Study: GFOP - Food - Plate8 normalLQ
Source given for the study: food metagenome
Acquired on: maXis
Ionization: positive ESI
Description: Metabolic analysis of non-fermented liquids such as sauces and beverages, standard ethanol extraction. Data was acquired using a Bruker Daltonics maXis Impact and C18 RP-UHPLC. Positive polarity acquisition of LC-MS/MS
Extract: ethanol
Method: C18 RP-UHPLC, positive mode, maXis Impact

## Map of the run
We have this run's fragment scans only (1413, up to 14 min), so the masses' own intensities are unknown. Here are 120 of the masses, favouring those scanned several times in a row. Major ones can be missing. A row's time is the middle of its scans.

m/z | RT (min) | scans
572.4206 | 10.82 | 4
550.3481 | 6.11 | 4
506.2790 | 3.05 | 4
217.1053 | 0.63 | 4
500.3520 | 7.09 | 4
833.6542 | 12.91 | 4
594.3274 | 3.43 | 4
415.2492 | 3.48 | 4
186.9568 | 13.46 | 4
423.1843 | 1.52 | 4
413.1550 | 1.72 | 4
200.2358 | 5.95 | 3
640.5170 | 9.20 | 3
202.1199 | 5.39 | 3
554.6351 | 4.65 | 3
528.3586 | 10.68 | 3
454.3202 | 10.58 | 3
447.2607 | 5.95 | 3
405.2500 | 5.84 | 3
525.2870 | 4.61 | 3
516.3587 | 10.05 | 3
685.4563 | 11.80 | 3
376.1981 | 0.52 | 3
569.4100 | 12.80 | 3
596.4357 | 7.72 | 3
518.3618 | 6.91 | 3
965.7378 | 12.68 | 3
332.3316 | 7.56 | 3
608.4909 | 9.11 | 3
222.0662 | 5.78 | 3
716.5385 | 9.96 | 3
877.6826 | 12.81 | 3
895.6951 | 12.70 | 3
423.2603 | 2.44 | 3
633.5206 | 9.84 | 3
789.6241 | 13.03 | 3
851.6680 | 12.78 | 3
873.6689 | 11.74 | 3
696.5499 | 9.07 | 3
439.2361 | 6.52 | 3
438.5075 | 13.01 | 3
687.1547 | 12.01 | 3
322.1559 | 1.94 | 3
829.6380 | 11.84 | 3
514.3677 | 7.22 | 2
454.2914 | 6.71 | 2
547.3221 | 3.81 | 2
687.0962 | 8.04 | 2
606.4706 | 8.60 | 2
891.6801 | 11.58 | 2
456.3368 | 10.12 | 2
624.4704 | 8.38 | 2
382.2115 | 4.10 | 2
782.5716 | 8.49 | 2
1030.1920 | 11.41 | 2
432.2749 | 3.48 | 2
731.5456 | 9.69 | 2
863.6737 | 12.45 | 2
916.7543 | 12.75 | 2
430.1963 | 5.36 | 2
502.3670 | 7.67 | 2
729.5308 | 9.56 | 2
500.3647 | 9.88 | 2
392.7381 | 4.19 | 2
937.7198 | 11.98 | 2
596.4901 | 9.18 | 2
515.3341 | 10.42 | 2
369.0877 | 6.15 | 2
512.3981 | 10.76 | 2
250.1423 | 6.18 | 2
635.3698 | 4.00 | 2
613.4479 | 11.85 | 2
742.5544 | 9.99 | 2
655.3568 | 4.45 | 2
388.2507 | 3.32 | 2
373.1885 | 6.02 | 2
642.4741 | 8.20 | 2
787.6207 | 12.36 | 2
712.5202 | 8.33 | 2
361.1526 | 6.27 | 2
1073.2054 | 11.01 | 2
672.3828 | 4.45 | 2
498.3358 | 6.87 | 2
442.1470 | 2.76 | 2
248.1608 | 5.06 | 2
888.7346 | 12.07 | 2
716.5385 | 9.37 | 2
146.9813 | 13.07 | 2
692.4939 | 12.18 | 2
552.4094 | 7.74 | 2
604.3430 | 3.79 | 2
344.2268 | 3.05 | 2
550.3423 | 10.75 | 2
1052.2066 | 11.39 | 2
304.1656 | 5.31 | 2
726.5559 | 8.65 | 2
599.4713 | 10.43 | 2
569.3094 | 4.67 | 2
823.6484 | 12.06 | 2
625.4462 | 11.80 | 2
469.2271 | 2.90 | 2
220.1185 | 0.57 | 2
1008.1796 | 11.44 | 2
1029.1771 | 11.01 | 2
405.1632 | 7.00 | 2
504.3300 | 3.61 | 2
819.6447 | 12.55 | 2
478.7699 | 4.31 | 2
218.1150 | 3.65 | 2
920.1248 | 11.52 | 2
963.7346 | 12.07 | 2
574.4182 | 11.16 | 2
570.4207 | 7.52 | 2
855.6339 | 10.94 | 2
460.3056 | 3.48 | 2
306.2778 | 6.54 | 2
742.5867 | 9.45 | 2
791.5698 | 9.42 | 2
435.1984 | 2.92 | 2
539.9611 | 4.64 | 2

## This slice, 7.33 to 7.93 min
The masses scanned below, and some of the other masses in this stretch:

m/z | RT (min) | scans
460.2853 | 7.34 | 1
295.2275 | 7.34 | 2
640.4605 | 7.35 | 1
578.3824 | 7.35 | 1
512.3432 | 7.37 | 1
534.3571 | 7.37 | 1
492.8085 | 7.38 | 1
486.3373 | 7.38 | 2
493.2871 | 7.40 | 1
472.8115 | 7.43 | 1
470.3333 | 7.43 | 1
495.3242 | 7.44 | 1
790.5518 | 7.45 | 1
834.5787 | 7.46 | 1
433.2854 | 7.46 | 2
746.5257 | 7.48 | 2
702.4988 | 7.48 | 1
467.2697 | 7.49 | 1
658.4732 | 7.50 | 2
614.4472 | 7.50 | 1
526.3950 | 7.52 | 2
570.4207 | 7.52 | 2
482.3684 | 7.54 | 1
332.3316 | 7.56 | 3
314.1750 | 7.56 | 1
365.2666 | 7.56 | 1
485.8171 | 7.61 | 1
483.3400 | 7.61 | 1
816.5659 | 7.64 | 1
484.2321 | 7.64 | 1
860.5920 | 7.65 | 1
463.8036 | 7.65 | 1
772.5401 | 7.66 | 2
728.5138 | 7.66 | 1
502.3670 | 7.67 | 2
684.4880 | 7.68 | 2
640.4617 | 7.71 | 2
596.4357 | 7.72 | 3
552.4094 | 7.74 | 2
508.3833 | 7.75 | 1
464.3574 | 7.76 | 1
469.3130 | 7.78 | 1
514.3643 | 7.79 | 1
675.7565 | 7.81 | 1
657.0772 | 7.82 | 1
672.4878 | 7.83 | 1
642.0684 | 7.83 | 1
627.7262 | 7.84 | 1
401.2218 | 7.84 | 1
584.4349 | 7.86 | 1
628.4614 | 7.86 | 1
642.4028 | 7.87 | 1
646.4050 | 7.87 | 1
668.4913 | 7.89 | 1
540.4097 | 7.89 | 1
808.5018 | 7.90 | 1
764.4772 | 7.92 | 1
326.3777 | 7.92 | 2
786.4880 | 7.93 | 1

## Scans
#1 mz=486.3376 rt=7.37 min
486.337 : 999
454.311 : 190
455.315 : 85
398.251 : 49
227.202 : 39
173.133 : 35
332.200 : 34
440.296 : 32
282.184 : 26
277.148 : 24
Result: Precursor loses CH4O to 454.311, C2H6O to 440.296.

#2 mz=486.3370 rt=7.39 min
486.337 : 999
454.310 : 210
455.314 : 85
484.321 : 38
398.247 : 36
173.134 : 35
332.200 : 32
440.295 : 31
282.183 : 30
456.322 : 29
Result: Precursor loses CH4O to 454.310, C2H6O to 440.295. By mass alone: 173.134 C13H17+.

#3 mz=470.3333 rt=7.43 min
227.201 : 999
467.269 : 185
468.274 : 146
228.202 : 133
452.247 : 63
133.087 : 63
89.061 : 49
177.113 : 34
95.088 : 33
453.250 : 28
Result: Formula candidates: C22H48NO9+ 0.09.

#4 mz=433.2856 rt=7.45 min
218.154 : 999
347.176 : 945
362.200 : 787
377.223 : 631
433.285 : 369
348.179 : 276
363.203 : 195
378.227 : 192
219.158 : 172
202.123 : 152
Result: Ion formula probably C28H37N2O2+. (p = 0.70).
Peaks:
m/z 202.123 C13H16NO+
m/z 218.154 C14H20NO+
m/z 347.176 C22H23N2O2+ (C6H14 lost)
m/z 377.223 C24H29N2O2+ (C4H8 lost)
m/z 433.285 precursor

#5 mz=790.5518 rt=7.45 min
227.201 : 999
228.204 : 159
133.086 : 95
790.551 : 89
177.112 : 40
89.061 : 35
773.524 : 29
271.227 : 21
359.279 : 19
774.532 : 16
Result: [M+NH4]+ of C38H76O15; probably CCCCCCCCCCCC(=O)OCCOCCOCCOCCOCCOCCOCCOCCOCCOCCOCCOCCOCCO or a near isomer. (p = 0.74). Class: Fatty Acyls.
Peaks:
m/z 133.086 C6H13O3+
m/z 177.112 C8H17O4+
m/z 227.201 C14H27O2+
m/z 790.551 precursor

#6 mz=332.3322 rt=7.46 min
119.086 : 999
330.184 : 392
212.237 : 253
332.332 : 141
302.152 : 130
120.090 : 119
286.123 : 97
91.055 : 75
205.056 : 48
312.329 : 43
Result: [M]+ of C23H42N; probably Benzyl-dimethyl-tetradecylammonium, CCCCCCCCCCCCCC[N+](C)(C)Cc1ccccc1 or a near isomer. (p = 0.90). Class: Benzene and substituted derivatives. A better scan would help confirm this.
Peaks:
m/z 91.055 C7H7+
m/z 119.086 C9H11+
m/z 212.237 C14H30N+ (C9H12 lost)
m/z 332.332 precursor

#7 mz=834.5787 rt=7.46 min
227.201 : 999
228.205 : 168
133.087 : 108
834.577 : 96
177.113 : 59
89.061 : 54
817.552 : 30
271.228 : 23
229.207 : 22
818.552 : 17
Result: [M+NH4]+ of C40H80O16; probably CCCCCCCCCCCC(=O)OCCOCCOCCOCCOCCOCCOCCOCCOCCOCCOCCOCCOCCOCCO or a near isomer. (p = 0.76). Class: Fatty Acyls.
Peaks:
m/z 89.061 C4H9O2+
m/z 133.087 C6H13O3+
m/z 177.113 C8H17O4+
m/z 227.201 C14H27O2+
m/z 834.577 precursor

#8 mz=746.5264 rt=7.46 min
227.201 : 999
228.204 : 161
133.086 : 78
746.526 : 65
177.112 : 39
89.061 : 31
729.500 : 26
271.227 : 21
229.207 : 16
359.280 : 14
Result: [M+NH4]+ of C36H72O14; probably CCCCCCCCCCCC(=O)OCCOCCOCCOCCOCCOCCOCCOCCOCCOCCOCCOCCO or a near isomer. (p = 0.72). Class: Fatty Acyls.
Peaks:
m/z 133.086 C6H13O3+
m/z 227.201 C14H27O2+
m/z 746.526 precursor

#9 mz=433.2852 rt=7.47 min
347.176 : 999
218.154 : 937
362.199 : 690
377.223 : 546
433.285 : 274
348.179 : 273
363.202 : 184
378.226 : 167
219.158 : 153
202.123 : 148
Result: Ion formula probably C28H37N2O2+. (p = 0.70).
Peaks:
m/z 202.123 C13H16NO+
m/z 218.154 C14H20NO+
m/z 347.176 C22H23N2O2+ (C6H14 lost)
m/z 377.223 C24H29N2O2+ (C4H8 lost)
m/z 433.285 precursor

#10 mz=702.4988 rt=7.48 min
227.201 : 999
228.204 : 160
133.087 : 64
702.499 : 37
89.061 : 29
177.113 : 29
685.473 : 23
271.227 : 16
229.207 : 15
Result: [M+NH4]+ of C34H68O13; probably CCCCCCCCCCCC(=O)OCCOCCOCCOCCOCCOCCOCCOCCOCCOCCOCCO or a near isomer. (p = 0.76). Class: Fatty Acyls.
Peaks:
m/z 133.087 C6H13O3+
m/z 227.201 C14H27O2+
m/z 702.499 precursor

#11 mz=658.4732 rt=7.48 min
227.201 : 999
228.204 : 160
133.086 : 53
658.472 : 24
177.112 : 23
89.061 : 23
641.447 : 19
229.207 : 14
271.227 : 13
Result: [M+NH4]+ of C32H64O12; probably CCCCCCCCCCCC(=O)OCCOCCOCCOCCOCCOCCOCCOCCOCCOCCO or a near isomer. (p = 0.75). Class: Fatty Acyls.
Peaks:
m/z 133.086 C6H13O3+
m/z 227.201 C14H27O2+
m/z 658.472 precursor

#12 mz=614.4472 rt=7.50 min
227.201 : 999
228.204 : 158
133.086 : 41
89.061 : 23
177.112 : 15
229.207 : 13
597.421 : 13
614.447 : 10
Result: [M+NH4]+ of C30H60O11; probably CCCCCCCCCCCC(=O)OCCOCCOCCOCCOCCOCCOCCOCCOCCO or a near isomer. (p = 0.72). Class: Fatty Acyls.
Peaks:
m/z 133.086 C6H13O3+
m/z 227.201 C14H27O2+
m/z 614.447 precursor

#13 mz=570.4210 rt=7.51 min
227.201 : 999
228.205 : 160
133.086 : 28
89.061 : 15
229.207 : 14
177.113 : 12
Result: [M+NH4]+ of C28H56O10; probably CCCCCCCCCCCC(=O)OCCOCCOCCOCCOCCOCCOCCOCCO or a near isomer. (p = 0.76). Class: Fatty Acyls.
Peaks:
m/z 227.201 C14H27O2+

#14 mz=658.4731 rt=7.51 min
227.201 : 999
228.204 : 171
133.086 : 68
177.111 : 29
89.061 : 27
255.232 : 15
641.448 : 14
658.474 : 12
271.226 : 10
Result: [M+NH4]+ of C32H64O12; probably CCCCCCCCCCCC(=O)OCCOCCOCCOCCOCCOCCOCCOCCOCCOCCO or a near isomer. (p = 0.75). Class: Fatty Acyls.
Peaks:
m/z 133.086 C6H13O3+
m/z 227.201 C14H27O2+
m/z 658.474 precursor

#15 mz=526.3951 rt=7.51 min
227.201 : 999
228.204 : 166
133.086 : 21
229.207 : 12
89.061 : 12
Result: [M+NH4]+ of C26H52O9; probably CCCCCCCCCCCC(=O)OCCOCCOCCOCCOCCOCCOCCO or a near isomer. (p = 0.73). Class: Fatty Acyls.
Peaks:
m/z 227.201 C14H27O2+

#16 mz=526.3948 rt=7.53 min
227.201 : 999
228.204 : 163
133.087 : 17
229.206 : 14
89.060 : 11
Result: [M+NH4]+ of C26H52O9; probably CCCCCCCCCCCC(=O)OCCOCCOCCOCCOCCOCCOCCO or a near isomer. (p = 0.73). Class: Fatty Acyls.
Peaks:
m/z 227.201 C14H27O2+

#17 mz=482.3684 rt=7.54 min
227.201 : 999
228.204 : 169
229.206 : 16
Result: [M+NH4]+ of C24H48O8; probably CCCCCCCCCCCC(=O)OCCOCCOCCOCCOCCOCCO or a near isomer. (p = 0.76). Class: Fatty Acyls.
Peaks:
m/z 227.201 C14H27O2+

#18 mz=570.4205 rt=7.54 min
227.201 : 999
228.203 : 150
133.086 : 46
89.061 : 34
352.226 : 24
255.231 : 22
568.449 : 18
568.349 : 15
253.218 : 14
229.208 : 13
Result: [M+NH4]+ of C28H56O10; probably CCCCCCCCCCCC(=O)OCCOCCOCCOCCOCCOCCOCCOCCO or a near isomer. (p = 0.75). Class: Fatty Acyls.
Peaks:
m/z 133.086 C6H13O3+
m/z 227.201 C14H27O2+

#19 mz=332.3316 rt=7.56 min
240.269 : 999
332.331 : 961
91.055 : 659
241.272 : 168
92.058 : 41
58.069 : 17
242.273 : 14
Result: [M]+ of C23H42N; a weak lead is Benzyl-dimethyl-tetradecylammonium, CCCCCCCCCCCCCC[N+](C)(C)Cc1ccccc1 or something close to it. (p = 0.58). Class: Benzene and substituted derivatives.
Peaks:
m/z 91.055 C7H7+
m/z 240.269 C16H34N+ (C7H8 lost)
m/z 332.331 precursor

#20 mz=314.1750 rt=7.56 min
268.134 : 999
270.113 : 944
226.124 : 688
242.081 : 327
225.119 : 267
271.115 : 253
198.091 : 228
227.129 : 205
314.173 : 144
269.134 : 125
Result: Ion formula probably C19H24NO3+. (p = 0.79).
Peaks:
m/z 198.091 C13H12NO+ (C6H12O2 lost)
m/z 226.124 C15H16NO+ (C4H8O2 lost)
m/z 242.081 C14H12NO3+ (C5H12 lost)
m/z 268.134 C17H18NO2+ (C2H6O lost)
m/z 270.113 C16H16NO3+ (C3H8 lost)
m/z 314.173 precursor

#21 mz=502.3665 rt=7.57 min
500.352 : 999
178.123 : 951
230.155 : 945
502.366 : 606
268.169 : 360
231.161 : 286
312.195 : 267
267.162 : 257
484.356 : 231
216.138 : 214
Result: Precursor loses H2O to 484.356.

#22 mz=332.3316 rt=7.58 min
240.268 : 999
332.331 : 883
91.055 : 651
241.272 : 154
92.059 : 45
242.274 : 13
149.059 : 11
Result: [M]+ of C23H42N; a weak lead is Benzyl-dimethyl-tetradecylammonium, CCCCCCCCCCCCCC[N+](C)(C)Cc1ccccc1 or something close to it. (p = 0.58). Class: Benzene and substituted derivatives.
Peaks:
m/z 91.055 C7H7+
m/z 240.268 C16H34N+ (C7H8 lost)
m/z 332.331 precursor

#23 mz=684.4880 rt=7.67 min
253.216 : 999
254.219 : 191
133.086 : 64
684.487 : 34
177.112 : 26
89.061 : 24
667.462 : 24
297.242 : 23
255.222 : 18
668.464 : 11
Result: Formula candidates: C38H72NO5P2+ 0.08.

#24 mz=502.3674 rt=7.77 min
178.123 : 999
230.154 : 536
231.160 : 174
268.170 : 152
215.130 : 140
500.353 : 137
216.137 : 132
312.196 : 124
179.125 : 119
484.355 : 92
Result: Formula candidates: C29H48N3O4+ 0.19.

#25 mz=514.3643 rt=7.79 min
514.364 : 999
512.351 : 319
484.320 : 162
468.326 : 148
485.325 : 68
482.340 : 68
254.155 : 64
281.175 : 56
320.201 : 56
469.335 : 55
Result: Precursor loses CH4O to 482.340, C2H6O to 468.326. Formula candidates: C30H48N3O4+ 0.16.

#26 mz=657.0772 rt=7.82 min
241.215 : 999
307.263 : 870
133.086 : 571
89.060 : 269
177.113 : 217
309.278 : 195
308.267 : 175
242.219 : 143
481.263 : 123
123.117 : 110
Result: By mass alone: 89.060 C4H9O2+.

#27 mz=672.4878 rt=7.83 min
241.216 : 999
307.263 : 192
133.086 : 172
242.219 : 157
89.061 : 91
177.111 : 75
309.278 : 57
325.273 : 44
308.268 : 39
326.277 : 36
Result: Ion C33H70NO12+, likely [M+NH4]+ of C33H66O12; structure open. (p = 0.80). Class: Fatty Acyls.
Chance of each structure for C33H66O12 [M+NH4]+:
CCCCCCCCCCCCC(=O)OCCOCCOCCOCCOCCOCCOCCOCCOCCOCCO (in silico) 0.11
not listed 0.89
Peaks:
m/z 89.061 C4H9O2+
m/z 133.086 C6H13O3+
m/z 177.111 C8H17O4+
m/z 241.216 C15H29O2+
m/z 307.263 C20H35O2+
m/z 309.278 C20H37O2+
m/z 325.273 C20H37O3+

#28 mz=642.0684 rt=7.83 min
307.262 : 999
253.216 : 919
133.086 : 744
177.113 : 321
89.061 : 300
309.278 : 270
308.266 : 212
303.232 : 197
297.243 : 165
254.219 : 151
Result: By mass alone: 89.061 C4H9O2+.

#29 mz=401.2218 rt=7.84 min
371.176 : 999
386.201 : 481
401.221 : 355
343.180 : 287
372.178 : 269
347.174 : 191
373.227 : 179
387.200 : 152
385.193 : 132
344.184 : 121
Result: Ion formula probably C26H29N2O2+. (p = 0.65).
Peaks:
m/z 343.180 C23H23N2O+ (C3H6O lost)
m/z 347.174 C22H23N2O2+ (C4H6 lost)
m/z 371.176 C24H23N2O2+ (C2H6 lost)
m/z 373.227 C25H29N2O+ (CO lost)
m/z 385.193 C25H25N2O2+ (CH4 lost)
m/z 401.221 precursor

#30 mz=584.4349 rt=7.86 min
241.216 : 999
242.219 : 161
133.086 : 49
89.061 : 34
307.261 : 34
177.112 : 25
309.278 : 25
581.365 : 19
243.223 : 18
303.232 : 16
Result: Formula candidates: C36H58NO5+ 0.26.

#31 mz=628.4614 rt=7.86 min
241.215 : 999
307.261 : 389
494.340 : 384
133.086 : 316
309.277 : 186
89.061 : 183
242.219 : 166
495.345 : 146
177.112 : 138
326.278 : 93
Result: By mass alone: 89.061 C4H9O2+.

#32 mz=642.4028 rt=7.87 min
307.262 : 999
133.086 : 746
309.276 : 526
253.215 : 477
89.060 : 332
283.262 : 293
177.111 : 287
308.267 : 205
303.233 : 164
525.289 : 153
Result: By mass alone: 89.060 C4H9O2+.

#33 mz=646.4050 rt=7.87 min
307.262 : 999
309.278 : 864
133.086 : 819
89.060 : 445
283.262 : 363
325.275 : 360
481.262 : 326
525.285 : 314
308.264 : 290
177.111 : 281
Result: By mass alone: 89.060 C4H9O2+.

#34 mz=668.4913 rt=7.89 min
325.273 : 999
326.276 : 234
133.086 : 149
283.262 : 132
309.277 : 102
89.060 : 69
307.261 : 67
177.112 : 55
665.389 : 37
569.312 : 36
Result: Ion C34H70NO11+, likely [M+NH4]+ of C34H66O11; structure open. (p = 0.86).
Peaks:
m/z 89.060 C4H9O2+
m/z 133.086 C6H13O3+
m/z 177.112 C8H17O4+
m/z 283.262 C18H35O2+
m/z 307.261 C20H35O2+
m/z 309.277 C20H37O2+
m/z 325.273 C20H37O3+

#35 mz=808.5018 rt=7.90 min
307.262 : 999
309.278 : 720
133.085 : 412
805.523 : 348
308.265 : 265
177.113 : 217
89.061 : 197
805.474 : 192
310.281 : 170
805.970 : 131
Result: By mass alone: 89.061 C4H9O2+.

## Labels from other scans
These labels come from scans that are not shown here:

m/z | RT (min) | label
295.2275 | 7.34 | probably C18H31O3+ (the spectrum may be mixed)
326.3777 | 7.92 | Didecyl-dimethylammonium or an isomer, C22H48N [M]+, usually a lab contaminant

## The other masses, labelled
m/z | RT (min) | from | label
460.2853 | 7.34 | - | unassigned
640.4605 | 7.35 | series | likely a PEG-type polymer or detergent, one of a series with steps of C2H4O
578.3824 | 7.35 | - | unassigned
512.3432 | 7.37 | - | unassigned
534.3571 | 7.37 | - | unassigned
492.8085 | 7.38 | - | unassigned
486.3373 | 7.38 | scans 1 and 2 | unassigned
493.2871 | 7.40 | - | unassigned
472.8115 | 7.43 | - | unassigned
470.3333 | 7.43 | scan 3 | unassigned
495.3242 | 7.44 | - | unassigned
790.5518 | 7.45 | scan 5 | likely CCCCCCCCCCCC(=O)OCCOCCOCCOCCOCCOCCOCCOCCOCCOCCOCCOCCOCCO or an isomer, C38H76O15 [M+NH4]+, usually a lab contaminant
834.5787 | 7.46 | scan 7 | likely CCCCCCCCCCCC(=O)OCCOCCOCCOCCOCCOCCOCCOCCOCCOCCOCCOCCOCCOCCO or an isomer, C40H80O16 [M+NH4]+, usually a lab contaminant
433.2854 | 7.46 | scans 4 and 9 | tentatively C28H37N2O2+
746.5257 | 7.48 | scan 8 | likely CCCCCCCCCCCC(=O)OCCOCCOCCOCCOCCOCCOCCOCCOCCOCCOCCOCCO or an isomer, C36H72O14 [M+NH4]+, usually a lab contaminant
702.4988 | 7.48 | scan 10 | likely CCCCCCCCCCCC(=O)OCCOCCOCCOCCOCCOCCOCCOCCOCCOCCOCCO or an isomer, C34H68O13 [M+NH4]+, usually a lab contaminant
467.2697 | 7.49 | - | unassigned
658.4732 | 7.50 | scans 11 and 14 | likely CCCCCCCCCCCC(=O)OCCOCCOCCOCCOCCOCCOCCOCCOCCOCCO or an isomer, C32H64O12 [M+NH4]+, usually a lab contaminant
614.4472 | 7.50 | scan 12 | likely CCCCCCCCCCCC(=O)OCCOCCOCCOCCOCCOCCOCCOCCOCCO or an isomer, C30H60O11 [M+NH4]+, usually a lab contaminant
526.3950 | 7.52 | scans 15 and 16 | likely CCCCCCCCCCCC(=O)OCCOCCOCCOCCOCCOCCOCCO or an isomer, C26H52O9 [M+NH4]+, usually a lab contaminant
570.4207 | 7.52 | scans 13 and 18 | likely CCCCCCCCCCCC(=O)OCCOCCOCCOCCOCCOCCOCCOCCO or an isomer, C28H56O10 [M+NH4]+, usually a lab contaminant
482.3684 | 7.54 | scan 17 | likely CCCCCCCCCCCC(=O)OCCOCCOCCOCCOCCOCCO or an isomer, C24H48O8 [M+NH4]+, usually a lab contaminant
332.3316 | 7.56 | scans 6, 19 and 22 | likely Benzyl-dimethyl-tetradecylammonium or an isomer, C23H42N [M]+, usually a lab contaminant
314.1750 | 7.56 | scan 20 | tentatively C19H24NO3+
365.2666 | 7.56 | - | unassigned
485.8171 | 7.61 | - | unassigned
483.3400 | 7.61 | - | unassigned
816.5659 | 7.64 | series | likely a PEG-type polymer or detergent, one of a series with steps of C2H4O
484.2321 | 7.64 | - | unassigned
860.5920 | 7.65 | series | likely a PEG-type polymer or detergent, one of a series with steps of C2H4O
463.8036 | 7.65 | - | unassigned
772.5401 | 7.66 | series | likely a PEG-type polymer or detergent, one of a series with steps of C2H4O
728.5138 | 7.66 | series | likely a PEG-type polymer or detergent, one of a series with steps of C2H4O
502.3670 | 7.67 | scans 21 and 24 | unassigned
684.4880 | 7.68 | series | likely a PEG-type polymer or detergent, one of a series with steps of C2H4O
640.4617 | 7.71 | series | likely a PEG-type polymer or detergent, one of a series with steps of C2H4O
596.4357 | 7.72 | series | likely a PEG-type polymer or detergent, one of a series with steps of C2H4O
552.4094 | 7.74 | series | likely a PEG-type polymer or detergent, one of a series with steps of C2H4O
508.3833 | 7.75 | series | likely a PEG-type polymer or detergent, one of a series with steps of C2H4O
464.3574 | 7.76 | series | likely a PEG-type polymer or detergent, one of a series with steps of C2H4O
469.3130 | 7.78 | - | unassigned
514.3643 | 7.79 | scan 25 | unassigned
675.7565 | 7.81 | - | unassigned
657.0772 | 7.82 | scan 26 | unassigned
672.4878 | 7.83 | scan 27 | probably C33H66O12 [M+NH4]+
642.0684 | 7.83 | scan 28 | unassigned
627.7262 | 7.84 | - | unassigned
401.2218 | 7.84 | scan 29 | tentatively C26H29N2O2+
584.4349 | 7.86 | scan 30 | unassigned
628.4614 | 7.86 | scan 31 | unassigned
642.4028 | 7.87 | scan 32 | unassigned
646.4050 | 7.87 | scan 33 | unassigned
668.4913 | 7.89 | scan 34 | probably C34H66O11 [M+NH4]+, in a PEG-type series, so probably a contaminant
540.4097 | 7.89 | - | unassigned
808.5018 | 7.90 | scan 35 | unassigned
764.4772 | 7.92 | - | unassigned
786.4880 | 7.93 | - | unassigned